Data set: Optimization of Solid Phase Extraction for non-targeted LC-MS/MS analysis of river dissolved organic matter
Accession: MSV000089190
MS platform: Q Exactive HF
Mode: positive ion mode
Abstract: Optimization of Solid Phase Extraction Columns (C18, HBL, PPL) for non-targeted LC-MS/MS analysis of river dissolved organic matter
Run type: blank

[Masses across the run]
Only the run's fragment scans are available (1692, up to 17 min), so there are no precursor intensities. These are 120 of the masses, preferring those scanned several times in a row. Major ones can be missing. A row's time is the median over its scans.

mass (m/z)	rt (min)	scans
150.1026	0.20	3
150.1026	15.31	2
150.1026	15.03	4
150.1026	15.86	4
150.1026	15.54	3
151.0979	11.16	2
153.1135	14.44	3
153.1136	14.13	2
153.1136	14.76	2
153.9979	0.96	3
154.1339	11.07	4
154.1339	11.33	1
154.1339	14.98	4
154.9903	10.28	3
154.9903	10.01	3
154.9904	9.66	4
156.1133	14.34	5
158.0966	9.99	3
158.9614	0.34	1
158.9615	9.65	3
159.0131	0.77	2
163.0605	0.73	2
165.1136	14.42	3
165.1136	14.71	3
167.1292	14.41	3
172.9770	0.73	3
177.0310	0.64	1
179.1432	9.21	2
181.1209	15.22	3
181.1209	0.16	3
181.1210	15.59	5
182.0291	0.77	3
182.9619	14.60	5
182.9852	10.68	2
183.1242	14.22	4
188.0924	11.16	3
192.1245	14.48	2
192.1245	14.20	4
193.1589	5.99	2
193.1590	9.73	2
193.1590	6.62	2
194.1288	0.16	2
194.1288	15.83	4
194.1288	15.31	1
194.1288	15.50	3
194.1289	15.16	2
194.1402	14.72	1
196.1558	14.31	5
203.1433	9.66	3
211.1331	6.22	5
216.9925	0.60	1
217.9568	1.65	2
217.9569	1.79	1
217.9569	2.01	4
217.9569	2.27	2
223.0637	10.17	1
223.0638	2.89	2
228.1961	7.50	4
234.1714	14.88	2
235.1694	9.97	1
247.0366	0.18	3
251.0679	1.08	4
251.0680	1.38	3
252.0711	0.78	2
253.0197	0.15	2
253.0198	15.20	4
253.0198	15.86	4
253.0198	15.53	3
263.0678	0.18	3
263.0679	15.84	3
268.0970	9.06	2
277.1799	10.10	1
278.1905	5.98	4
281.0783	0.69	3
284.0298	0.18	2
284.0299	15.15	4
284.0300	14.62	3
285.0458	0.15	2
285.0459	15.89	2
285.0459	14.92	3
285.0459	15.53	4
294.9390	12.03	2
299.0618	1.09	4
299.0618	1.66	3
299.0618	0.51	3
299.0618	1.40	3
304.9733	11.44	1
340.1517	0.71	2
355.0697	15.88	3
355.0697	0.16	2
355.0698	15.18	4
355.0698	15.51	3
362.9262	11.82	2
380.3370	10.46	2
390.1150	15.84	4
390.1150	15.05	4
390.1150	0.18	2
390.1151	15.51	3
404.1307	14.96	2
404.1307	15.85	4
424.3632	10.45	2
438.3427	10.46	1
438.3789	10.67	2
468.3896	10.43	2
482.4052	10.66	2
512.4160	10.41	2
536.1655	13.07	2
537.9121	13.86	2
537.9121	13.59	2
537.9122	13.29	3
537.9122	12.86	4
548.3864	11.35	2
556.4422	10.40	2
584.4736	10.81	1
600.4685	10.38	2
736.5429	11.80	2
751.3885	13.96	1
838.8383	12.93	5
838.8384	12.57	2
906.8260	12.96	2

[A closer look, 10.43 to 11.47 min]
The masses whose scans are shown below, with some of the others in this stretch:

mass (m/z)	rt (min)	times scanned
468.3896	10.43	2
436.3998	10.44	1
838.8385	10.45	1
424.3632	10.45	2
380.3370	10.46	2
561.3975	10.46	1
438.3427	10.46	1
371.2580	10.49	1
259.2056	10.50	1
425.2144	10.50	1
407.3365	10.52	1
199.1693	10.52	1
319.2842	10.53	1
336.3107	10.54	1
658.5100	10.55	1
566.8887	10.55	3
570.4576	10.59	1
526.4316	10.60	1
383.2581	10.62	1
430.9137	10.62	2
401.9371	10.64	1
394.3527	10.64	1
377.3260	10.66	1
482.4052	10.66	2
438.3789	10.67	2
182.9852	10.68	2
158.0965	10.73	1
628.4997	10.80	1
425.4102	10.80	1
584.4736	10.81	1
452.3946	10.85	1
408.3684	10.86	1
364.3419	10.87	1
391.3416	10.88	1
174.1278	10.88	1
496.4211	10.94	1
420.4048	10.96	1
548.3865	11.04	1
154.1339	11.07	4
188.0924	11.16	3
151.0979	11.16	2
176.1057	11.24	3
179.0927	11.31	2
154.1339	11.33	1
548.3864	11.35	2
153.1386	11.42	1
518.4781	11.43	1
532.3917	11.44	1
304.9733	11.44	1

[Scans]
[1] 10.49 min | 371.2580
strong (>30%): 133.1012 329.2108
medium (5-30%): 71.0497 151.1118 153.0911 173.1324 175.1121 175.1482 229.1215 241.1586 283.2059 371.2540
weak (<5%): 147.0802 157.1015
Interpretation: Fragments: 241.1586 C17H21O+, 133.1012 C10H13+. The ion is C24H35O3+. Confidence 0.95.

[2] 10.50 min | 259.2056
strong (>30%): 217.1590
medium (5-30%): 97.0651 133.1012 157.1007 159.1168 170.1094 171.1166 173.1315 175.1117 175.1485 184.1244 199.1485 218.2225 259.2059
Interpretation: Assigned product ions: 217.1590 C15H21O+, 199.1485 C15H19+. The ion is C18H27O+. Confidence 0.94.

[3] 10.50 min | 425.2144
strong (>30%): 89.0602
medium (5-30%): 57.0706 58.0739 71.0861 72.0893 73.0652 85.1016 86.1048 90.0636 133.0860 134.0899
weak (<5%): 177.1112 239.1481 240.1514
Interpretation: Small ions: 133.0860 C6H13O3+, 89.0602 C4H9O2+, 85.1016 C6H13+, 71.0861 C5H11+, 57.0706 C4H9+. Commonly read as 133.0860 (polyethylene glycol unit), 89.0602 (polyethylene glycol unit), though other structures fit. Formula candidates: C20H34NaO8+ 0.16.

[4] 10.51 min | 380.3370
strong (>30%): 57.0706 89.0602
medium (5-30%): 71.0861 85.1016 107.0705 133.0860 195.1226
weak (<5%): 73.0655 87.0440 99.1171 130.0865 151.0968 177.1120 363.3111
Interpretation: [M+NH4]+ of C20H42O5; probably 3,6,9,12-Tetraoxatetracosan-1-ol, CCCCCCCCCCCCOCCOCCOCCOCCO or a near isomer. Confidence 0.81.

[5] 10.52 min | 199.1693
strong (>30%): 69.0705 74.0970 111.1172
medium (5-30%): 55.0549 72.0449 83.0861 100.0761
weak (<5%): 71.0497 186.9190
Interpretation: The ion is C12H23O2+. Some main peaks are unassigned, so the spectrum may be mixed.

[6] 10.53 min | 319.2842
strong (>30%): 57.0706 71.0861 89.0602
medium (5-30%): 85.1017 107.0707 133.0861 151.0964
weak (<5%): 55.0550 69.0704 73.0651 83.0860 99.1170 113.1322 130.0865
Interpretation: Triethylene Glycol Monododecyl Ether, C18H38O4, [M+H]+, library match (level 2). SMILES CCCCCCCCCCCCOCCOCCOCCO Chain isomers are possible.

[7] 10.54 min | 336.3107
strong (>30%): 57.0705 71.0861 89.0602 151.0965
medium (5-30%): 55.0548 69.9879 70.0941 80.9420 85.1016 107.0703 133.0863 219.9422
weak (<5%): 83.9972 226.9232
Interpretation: Appears at about the same time as scan 6, and the two masses fit one molecule, C18H38O4, as [M+H]+ there and [M+NH4]+ here. Fragments: 151.0965 C6H15O4+, 71.0861 C5H11+, 57.0705 C4H9+. [M+NH4]+ of C18H38O4; probably Triethylene Glycol Monododecyl Ether, CCCCCCCCCCCCOCCOCCOCCO or a near isomer. Confidence 0.76. Class: Organooxygen compounds.

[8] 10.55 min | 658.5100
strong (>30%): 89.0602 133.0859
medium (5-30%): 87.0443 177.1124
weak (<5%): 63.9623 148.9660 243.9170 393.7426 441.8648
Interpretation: Likely formula C33H68O11 ([M+NH4]+, ion C33H72NO11+). Confidence 0.78.
Chance of each structure for C33H68O11 [M+NH4]+: C13-Alcohol-10-ethoxylate, CCCCCCCCCCCCCOCCOCCOCCOCCOCCOCCOCCOCCOCCOCCO, p=23%; CCCCCCCCCCCC(C)OCCOCCOCCOCCOCCOCCOCCOCCOCCOCCO, p=20%; CC(C)CCCCCCCCCCOCCOCCOCCOCCOCCOCCOCCOCCOCCOCCO, p=5%; not listed, p=52%

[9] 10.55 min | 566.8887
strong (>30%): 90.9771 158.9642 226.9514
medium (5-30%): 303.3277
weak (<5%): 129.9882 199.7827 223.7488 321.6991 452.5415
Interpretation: Likely salt cluster ion. Confidence 0.80.

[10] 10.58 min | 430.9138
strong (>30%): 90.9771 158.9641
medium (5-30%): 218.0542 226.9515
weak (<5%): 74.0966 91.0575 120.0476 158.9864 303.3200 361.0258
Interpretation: Likely salt cluster ion. Confidence 0.84.

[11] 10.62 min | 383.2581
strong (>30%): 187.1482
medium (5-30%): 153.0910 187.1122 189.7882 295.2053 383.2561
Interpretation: The ion is C25H35O3+. Confidence 0.99.

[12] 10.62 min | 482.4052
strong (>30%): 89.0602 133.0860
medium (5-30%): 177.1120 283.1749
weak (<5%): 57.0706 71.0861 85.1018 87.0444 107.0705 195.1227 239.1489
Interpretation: Likely formula C25H52O7 ([M+NH4]+, ion C25H56NO7+). Confidence 0.89.
Chance of each structure for C25H52O7 [M+NH4]+: CCCCCCCCCCCCCOCCOCCOCCOCCOCCOCCO, p=27%; CCCCCCCCCCCC(C)OCCOCCOCCOCCOCCOCCO (in silico), p=8%; not listed, p=65%

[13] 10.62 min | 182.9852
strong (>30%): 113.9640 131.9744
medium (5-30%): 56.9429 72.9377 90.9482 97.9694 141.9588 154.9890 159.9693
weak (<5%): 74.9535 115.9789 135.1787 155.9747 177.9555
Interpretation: Likely inorganic or metal-containing ion. Confidence 0.80.

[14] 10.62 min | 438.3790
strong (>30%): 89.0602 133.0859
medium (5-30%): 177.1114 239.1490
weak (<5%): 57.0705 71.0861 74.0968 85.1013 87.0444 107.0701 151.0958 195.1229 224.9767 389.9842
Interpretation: Likely formula C23H48O6 ([M+NH4]+, ion C23H52NO6+). Confidence 0.89. Class: Organooxygen compounds.
Chance of each structure for C23H48O6 [M+NH4]+: 2-[2-[2-[2-(2-tridecoxyethoxy)ethoxy]ethoxy]ethoxy]ethanol, CCCCCCCCCCCCCOCCOCCOCCOCCOCCO, p=13%; CCCCCCCCCCCC(C)OCCOCCOCCOCCOCCO (in silico), p=8%; CCCCCCCC(CCCCC)OCCOCCOCCOCCOCCO, p=3%; not listed, p=76%

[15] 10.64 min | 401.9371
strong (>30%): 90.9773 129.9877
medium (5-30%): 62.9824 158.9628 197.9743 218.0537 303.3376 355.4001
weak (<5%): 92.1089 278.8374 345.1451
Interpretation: Likely inorganic or metal-containing ion. Confidence 0.80.

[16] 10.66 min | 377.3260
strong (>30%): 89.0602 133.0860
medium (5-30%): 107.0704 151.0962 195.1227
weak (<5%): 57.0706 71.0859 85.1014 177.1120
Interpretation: Tentatively 2-[2-[2-(2-tridecoxyethoxy)ethoxy]ethoxy]ethanol, CCCCCCCCCCCCCOCCOCCOCCOCCO or a related isomer (C21H44O5, [M+H]+). Confidence 0.58. Class: Organooxygen compounds.

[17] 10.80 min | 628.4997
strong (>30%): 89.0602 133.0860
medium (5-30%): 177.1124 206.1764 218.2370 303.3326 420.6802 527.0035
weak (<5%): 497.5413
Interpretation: Assigned ions: 206.1764 C10H24NO3+, 177.1124 C8H17O4+, 133.0860 C6H13O3+, 89.0602 C4H9O2+. Tentatively CCCCCCCCCCCCCCOCCOCCOCCOCCOCCOCCOCCOCCOCCO or a related isomer (C32H66O10, [M+NH4]+). Confidence 0.63.

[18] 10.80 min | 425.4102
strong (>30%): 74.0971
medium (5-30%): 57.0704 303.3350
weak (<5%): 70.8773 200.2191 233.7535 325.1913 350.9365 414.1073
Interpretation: Formula candidates: C26H53N2O2+ 0.54. If right, neutral C26H52N2O2, [M+H]+. If C26H53N2O2+: peaks explained: 74.0971 C4H12N+, 57.0704 C4H9+.

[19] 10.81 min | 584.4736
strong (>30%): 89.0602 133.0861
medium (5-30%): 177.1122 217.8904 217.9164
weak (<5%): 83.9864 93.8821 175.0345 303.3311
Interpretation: Assigned ions: 177.1122 C8H17O4+, 133.0861 C6H13O3+, 89.0602 C4H9O2+. Tentatively CCCCCCCCCCCCCCOCCOCCOCCOCCOCCOCCOCCOCCO or a related isomer (C30H62O9, [M+NH4]+). Confidence 0.58.

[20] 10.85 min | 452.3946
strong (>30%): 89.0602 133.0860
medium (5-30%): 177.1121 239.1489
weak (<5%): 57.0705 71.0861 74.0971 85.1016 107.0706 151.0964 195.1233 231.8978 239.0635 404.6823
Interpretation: [M+NH4]+ of C24H50O6; probably CCCCCCCCCCCCCCOCCOCCOCCOCCOCCO or a near isomer. Confidence 0.74.

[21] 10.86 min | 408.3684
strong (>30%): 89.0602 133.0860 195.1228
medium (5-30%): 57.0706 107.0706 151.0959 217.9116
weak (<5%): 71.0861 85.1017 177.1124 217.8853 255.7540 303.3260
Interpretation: Assigned ions: 195.1228 C8H19O5+, 107.0706 C4H11O3+. Tentatively 2-[2-[2-(2-tetradecoxyethoxy)ethoxy]ethoxy]ethanol, CCCCCCCCCCCCCCOCCOCCOCCOCCO or a related isomer (C22H46O5, [M+NH4]+). Confidence 0.64. Class: Organooxygen compounds.

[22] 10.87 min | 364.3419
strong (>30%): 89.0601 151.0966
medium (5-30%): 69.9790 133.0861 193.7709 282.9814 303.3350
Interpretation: Tentatively 2-[2-(2-tetradecoxyethoxy)ethoxy]ethanol, CCCCCCCCCCCCCCOCCOCCOCCO or a related isomer (C20H42O4, [M+NH4]+). Confidence 0.58.

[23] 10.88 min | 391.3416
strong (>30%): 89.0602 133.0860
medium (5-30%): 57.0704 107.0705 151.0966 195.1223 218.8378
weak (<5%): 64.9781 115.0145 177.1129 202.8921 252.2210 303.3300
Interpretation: Elutes with scan 21, and together they fit one molecule, C22H46O5, as [M+NH4]+ there and [M+H]+ here. [M+H]+ of C22H46O5; probably 2-[2-[2-(2-tetradecoxyethoxy)ethoxy]ethoxy]ethanol, CCCCCCCCCCCCCCOCCOCCOCCOCCO or a near isomer. Confidence 0.71.

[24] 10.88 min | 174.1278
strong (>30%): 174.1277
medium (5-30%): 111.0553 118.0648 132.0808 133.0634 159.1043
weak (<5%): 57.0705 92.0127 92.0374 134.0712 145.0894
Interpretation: Mass differences fit C3H6 to 132.0808, C4H8 to 118.0648. Fragments: 132.0808 C9H10N+, 118.0648 C8H8N+, 57.0705 C4H9+. [M+H]+ of C12H15N; best candidate, uncertain: 2,2,4-Trimethyl-1,2-dihydroquinoline, CC1=CC(C)(C)Nc2ccccc21. Confidence 0.63.
Chance of each structure for C12H15N [M+H]+: 2,2,4-Trimethyl-1,2-dihydroquinoline, CC1=CC(C)(C)Nc2ccccc21, p=63%; not listed, p=37%

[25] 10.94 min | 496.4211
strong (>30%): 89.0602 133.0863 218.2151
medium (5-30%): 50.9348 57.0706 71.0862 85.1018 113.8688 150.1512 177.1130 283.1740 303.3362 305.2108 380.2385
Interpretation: Assigned ions: 85.1018 C6H13+, 71.0862 C5H11+, 57.0706 C4H9+. Tentatively 3,6,9,12,15,18-Hexaoxadotriacontan-1-ol, CCCCCCCCCCCCCCOCCOCCOCCOCCOCCOCCO or a related isomer (C26H54O7, [M+NH4]+). Confidence 0.56.

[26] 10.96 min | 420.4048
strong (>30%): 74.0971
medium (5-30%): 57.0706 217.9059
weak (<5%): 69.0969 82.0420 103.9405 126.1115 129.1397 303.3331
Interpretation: Small ions: 74.0971 C4H12N+, 57.0706 C4H9+.

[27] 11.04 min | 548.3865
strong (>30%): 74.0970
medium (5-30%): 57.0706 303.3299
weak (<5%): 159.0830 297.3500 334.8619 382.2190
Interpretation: Small ions: 74.0970 C4H12N+, 57.0706 C4H9+.

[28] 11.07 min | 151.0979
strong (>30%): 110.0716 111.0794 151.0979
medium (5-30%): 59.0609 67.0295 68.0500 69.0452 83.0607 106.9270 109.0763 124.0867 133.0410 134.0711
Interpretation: The ion is C7H11N4+. Confidence 0.99.

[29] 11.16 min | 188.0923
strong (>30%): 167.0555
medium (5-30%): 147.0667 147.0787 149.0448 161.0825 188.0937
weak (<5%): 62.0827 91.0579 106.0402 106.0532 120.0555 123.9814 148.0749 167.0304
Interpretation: Likely siloxane background ion. Confidence 0.95.

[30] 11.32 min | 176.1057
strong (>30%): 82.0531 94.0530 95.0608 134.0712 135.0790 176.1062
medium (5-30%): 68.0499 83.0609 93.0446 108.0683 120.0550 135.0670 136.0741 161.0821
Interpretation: Small ions: 135.0670 C6H7N4+, 134.0712 C7H8N3+, 68.0499 C4H6N+.

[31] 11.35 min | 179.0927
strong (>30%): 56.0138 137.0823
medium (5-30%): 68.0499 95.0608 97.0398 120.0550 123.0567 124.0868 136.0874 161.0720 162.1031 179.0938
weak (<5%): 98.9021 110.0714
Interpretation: Mass differences fit C2H2O to 137.0823. Ion formula probably C8H11N4O+. Confidence 0.80.

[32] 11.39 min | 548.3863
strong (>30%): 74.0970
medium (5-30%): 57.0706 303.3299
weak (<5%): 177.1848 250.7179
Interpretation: Small ions: 74.0970 C4H12N+, 57.0706 C4H9+. Formula candidates: C32H55NO4P+ 0.16.

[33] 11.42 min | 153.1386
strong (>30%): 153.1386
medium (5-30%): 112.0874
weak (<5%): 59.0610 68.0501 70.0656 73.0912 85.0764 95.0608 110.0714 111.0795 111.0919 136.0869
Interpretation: Mass differences fit C3H6 to 111.0919, C5H8 to 85.0764. The ion is C9H17N2+.

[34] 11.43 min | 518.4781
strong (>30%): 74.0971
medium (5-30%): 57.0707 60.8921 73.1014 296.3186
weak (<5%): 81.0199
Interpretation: Small ions: 74.0971 C4H12N+, 73.1014 C5H13+. Formula candidates: C30H64NO5+ 0.32.

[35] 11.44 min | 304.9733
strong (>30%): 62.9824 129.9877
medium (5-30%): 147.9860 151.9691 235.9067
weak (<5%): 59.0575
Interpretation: Likely inorganic or metal-containing ion. Confidence 0.80.

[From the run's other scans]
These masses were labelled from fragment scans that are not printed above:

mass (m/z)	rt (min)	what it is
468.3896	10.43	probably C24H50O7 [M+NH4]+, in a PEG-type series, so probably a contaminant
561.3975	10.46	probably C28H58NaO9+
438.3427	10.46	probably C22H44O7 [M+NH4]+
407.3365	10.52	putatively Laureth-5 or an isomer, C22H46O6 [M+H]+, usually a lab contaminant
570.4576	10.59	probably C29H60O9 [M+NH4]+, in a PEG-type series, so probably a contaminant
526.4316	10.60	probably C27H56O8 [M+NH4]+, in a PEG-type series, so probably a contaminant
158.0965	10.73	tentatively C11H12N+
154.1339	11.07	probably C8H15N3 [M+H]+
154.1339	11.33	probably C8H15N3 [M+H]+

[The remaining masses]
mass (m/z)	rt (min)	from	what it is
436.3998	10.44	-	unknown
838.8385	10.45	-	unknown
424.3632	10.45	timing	probably [M+NH4]+ of the molecule that gives 407.3365 (putatively Laureth-5 or an isomer), usually a lab contaminant
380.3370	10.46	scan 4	likely 3,6,9,12-Tetraoxatetracosan-1-ol or an isomer, C20H42O5 [M+NH4]+, usually a lab contaminant
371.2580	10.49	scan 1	C24H35O3+
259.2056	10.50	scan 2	C18H27O+
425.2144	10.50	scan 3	unknown
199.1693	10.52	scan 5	probably C12H23O2+ (the spectrum may be mixed)
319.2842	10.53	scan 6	putatively Triethylene Glycol Monododecyl Ether or an isomer, C18H38O4 [M+H]+, usually a lab contaminant
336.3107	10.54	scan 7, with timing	probably [M+NH4]+ of the molecule that gives 319.2842 (putatively Triethylene Glycol Monododecyl Ether or an isomer), usually a lab contaminant
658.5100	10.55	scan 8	probably C33H68O11 [M+NH4]+
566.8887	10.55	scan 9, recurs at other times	probably a salt cluster ion (perhaps background, or a peak's tail)
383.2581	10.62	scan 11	C25H35O3+
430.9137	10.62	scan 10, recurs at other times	probably a salt cluster ion (perhaps background, or a peak's tail)
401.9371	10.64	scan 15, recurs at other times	probably an inorganic or metal-containing ion (perhaps background, or a peak's tail)
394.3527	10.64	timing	probably [M+NH4]+ of the molecule that gives 377.3260 (C21H44O5), usually a lab contaminant
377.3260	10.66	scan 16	tentatively 2-[2-[2-(2-tridecoxyethoxy)ethoxy]ethoxy]ethanol or an isomer, C21H44O5 [M+H]+, usually a lab contaminant
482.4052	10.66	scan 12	probably C25H52O7 [M+NH4]+, in a PEG-type series, so probably a contaminant
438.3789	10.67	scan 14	probably C23H48O6 [M+NH4]+, in a PEG-type series, so probably a contaminant
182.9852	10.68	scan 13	probably an inorganic or metal-containing ion
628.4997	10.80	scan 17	tentatively CCCCCCCCCCCCCCOCCOCCOCCOCCOCCOCCOCCOCCOCCO or an isomer, C32H66O10 [M+NH4]+, usually a lab contaminant
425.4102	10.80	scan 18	unknown
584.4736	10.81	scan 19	tentatively CCCCCCCCCCCCCCOCCOCCOCCOCCOCCOCCOCCOCCO or an isomer, C30H62O9 [M+NH4]+, usually a lab contaminant
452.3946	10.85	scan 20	likely CCCCCCCCCCCCCCOCCOCCOCCOCCOCCO or an isomer, C24H50O6 [M+NH4]+, usually a lab contaminant
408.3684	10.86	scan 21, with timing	probably [M+NH4]+ of the molecule that gives 391.3416 (C22H46O5), usually a lab contaminant
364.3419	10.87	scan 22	tentatively 2-[2-(2-tetradecoxyethoxy)ethoxy]ethanol or an isomer, C20H42O4 [M+NH4]+, usually a lab contaminant
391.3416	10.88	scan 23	likely 2-[2-[2-(2-tetradecoxyethoxy)ethoxy]ethoxy]ethanol or an isomer, C22H46O5 [M+H]+, usually a lab contaminant
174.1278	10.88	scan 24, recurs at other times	tentatively 2,2,4-Trimethyl-1,2-dihydroquinoline, C12H15N [M+H]+, usually a lab contaminant (perhaps background, or a peak's tail)
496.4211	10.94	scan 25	tentatively 3,6,9,12,15,18-Hexaoxadotriacontan-1-ol or an isomer, C26H54O7 [M+NH4]+, usually a lab contaminant
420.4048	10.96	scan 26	unknown
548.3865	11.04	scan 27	unknown
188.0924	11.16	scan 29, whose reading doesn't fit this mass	unknown
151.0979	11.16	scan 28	C7H11N4+
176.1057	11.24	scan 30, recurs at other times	unknown (perhaps background, or a peak's tail)
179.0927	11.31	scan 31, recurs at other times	tentatively C8H11N4O+ (perhaps background, or a peak's tail)
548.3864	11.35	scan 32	unknown
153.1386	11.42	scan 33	probably C9H17N2+
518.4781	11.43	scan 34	unknown
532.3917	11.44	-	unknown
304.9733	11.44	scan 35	probably an inorganic or metal-containing ion

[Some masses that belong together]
- At 10.52 min, 2 masses probably come from one molecule, putatively Laureth-5 or an isomer (C22H46O6), usually a lab contaminant: 407.3365 [M+H]+ and 424.3632 [M+NH4]+.
- At 10.53 min, 2 masses probably come from one molecule, putatively Triethylene Glycol Monododecyl Ether or an isomer (C18H38O4), usually a lab contaminant: 319.2842 [M+H]+ and 336.3107 [M+NH4]+.
- At 10.66 min, 2 masses probably come from one molecule, tentatively 2-[2-[2-(2-tridecoxyethoxy)ethoxy]ethoxy]ethanol or an isomer (C21H44O5), usually a lab contaminant: 377.3260 [M+H]+ and 394.3527 [M+NH4]+.
- At 10.88 min, 2 masses probably come from one molecule, likely 2-[2-[2-(2-tetradecoxyethoxy)ethoxy]ethoxy]ethanol or an isomer (C22H46O5), usually a lab contaminant: 391.3416 [M+H]+ and 408.3684 [M+NH4]+.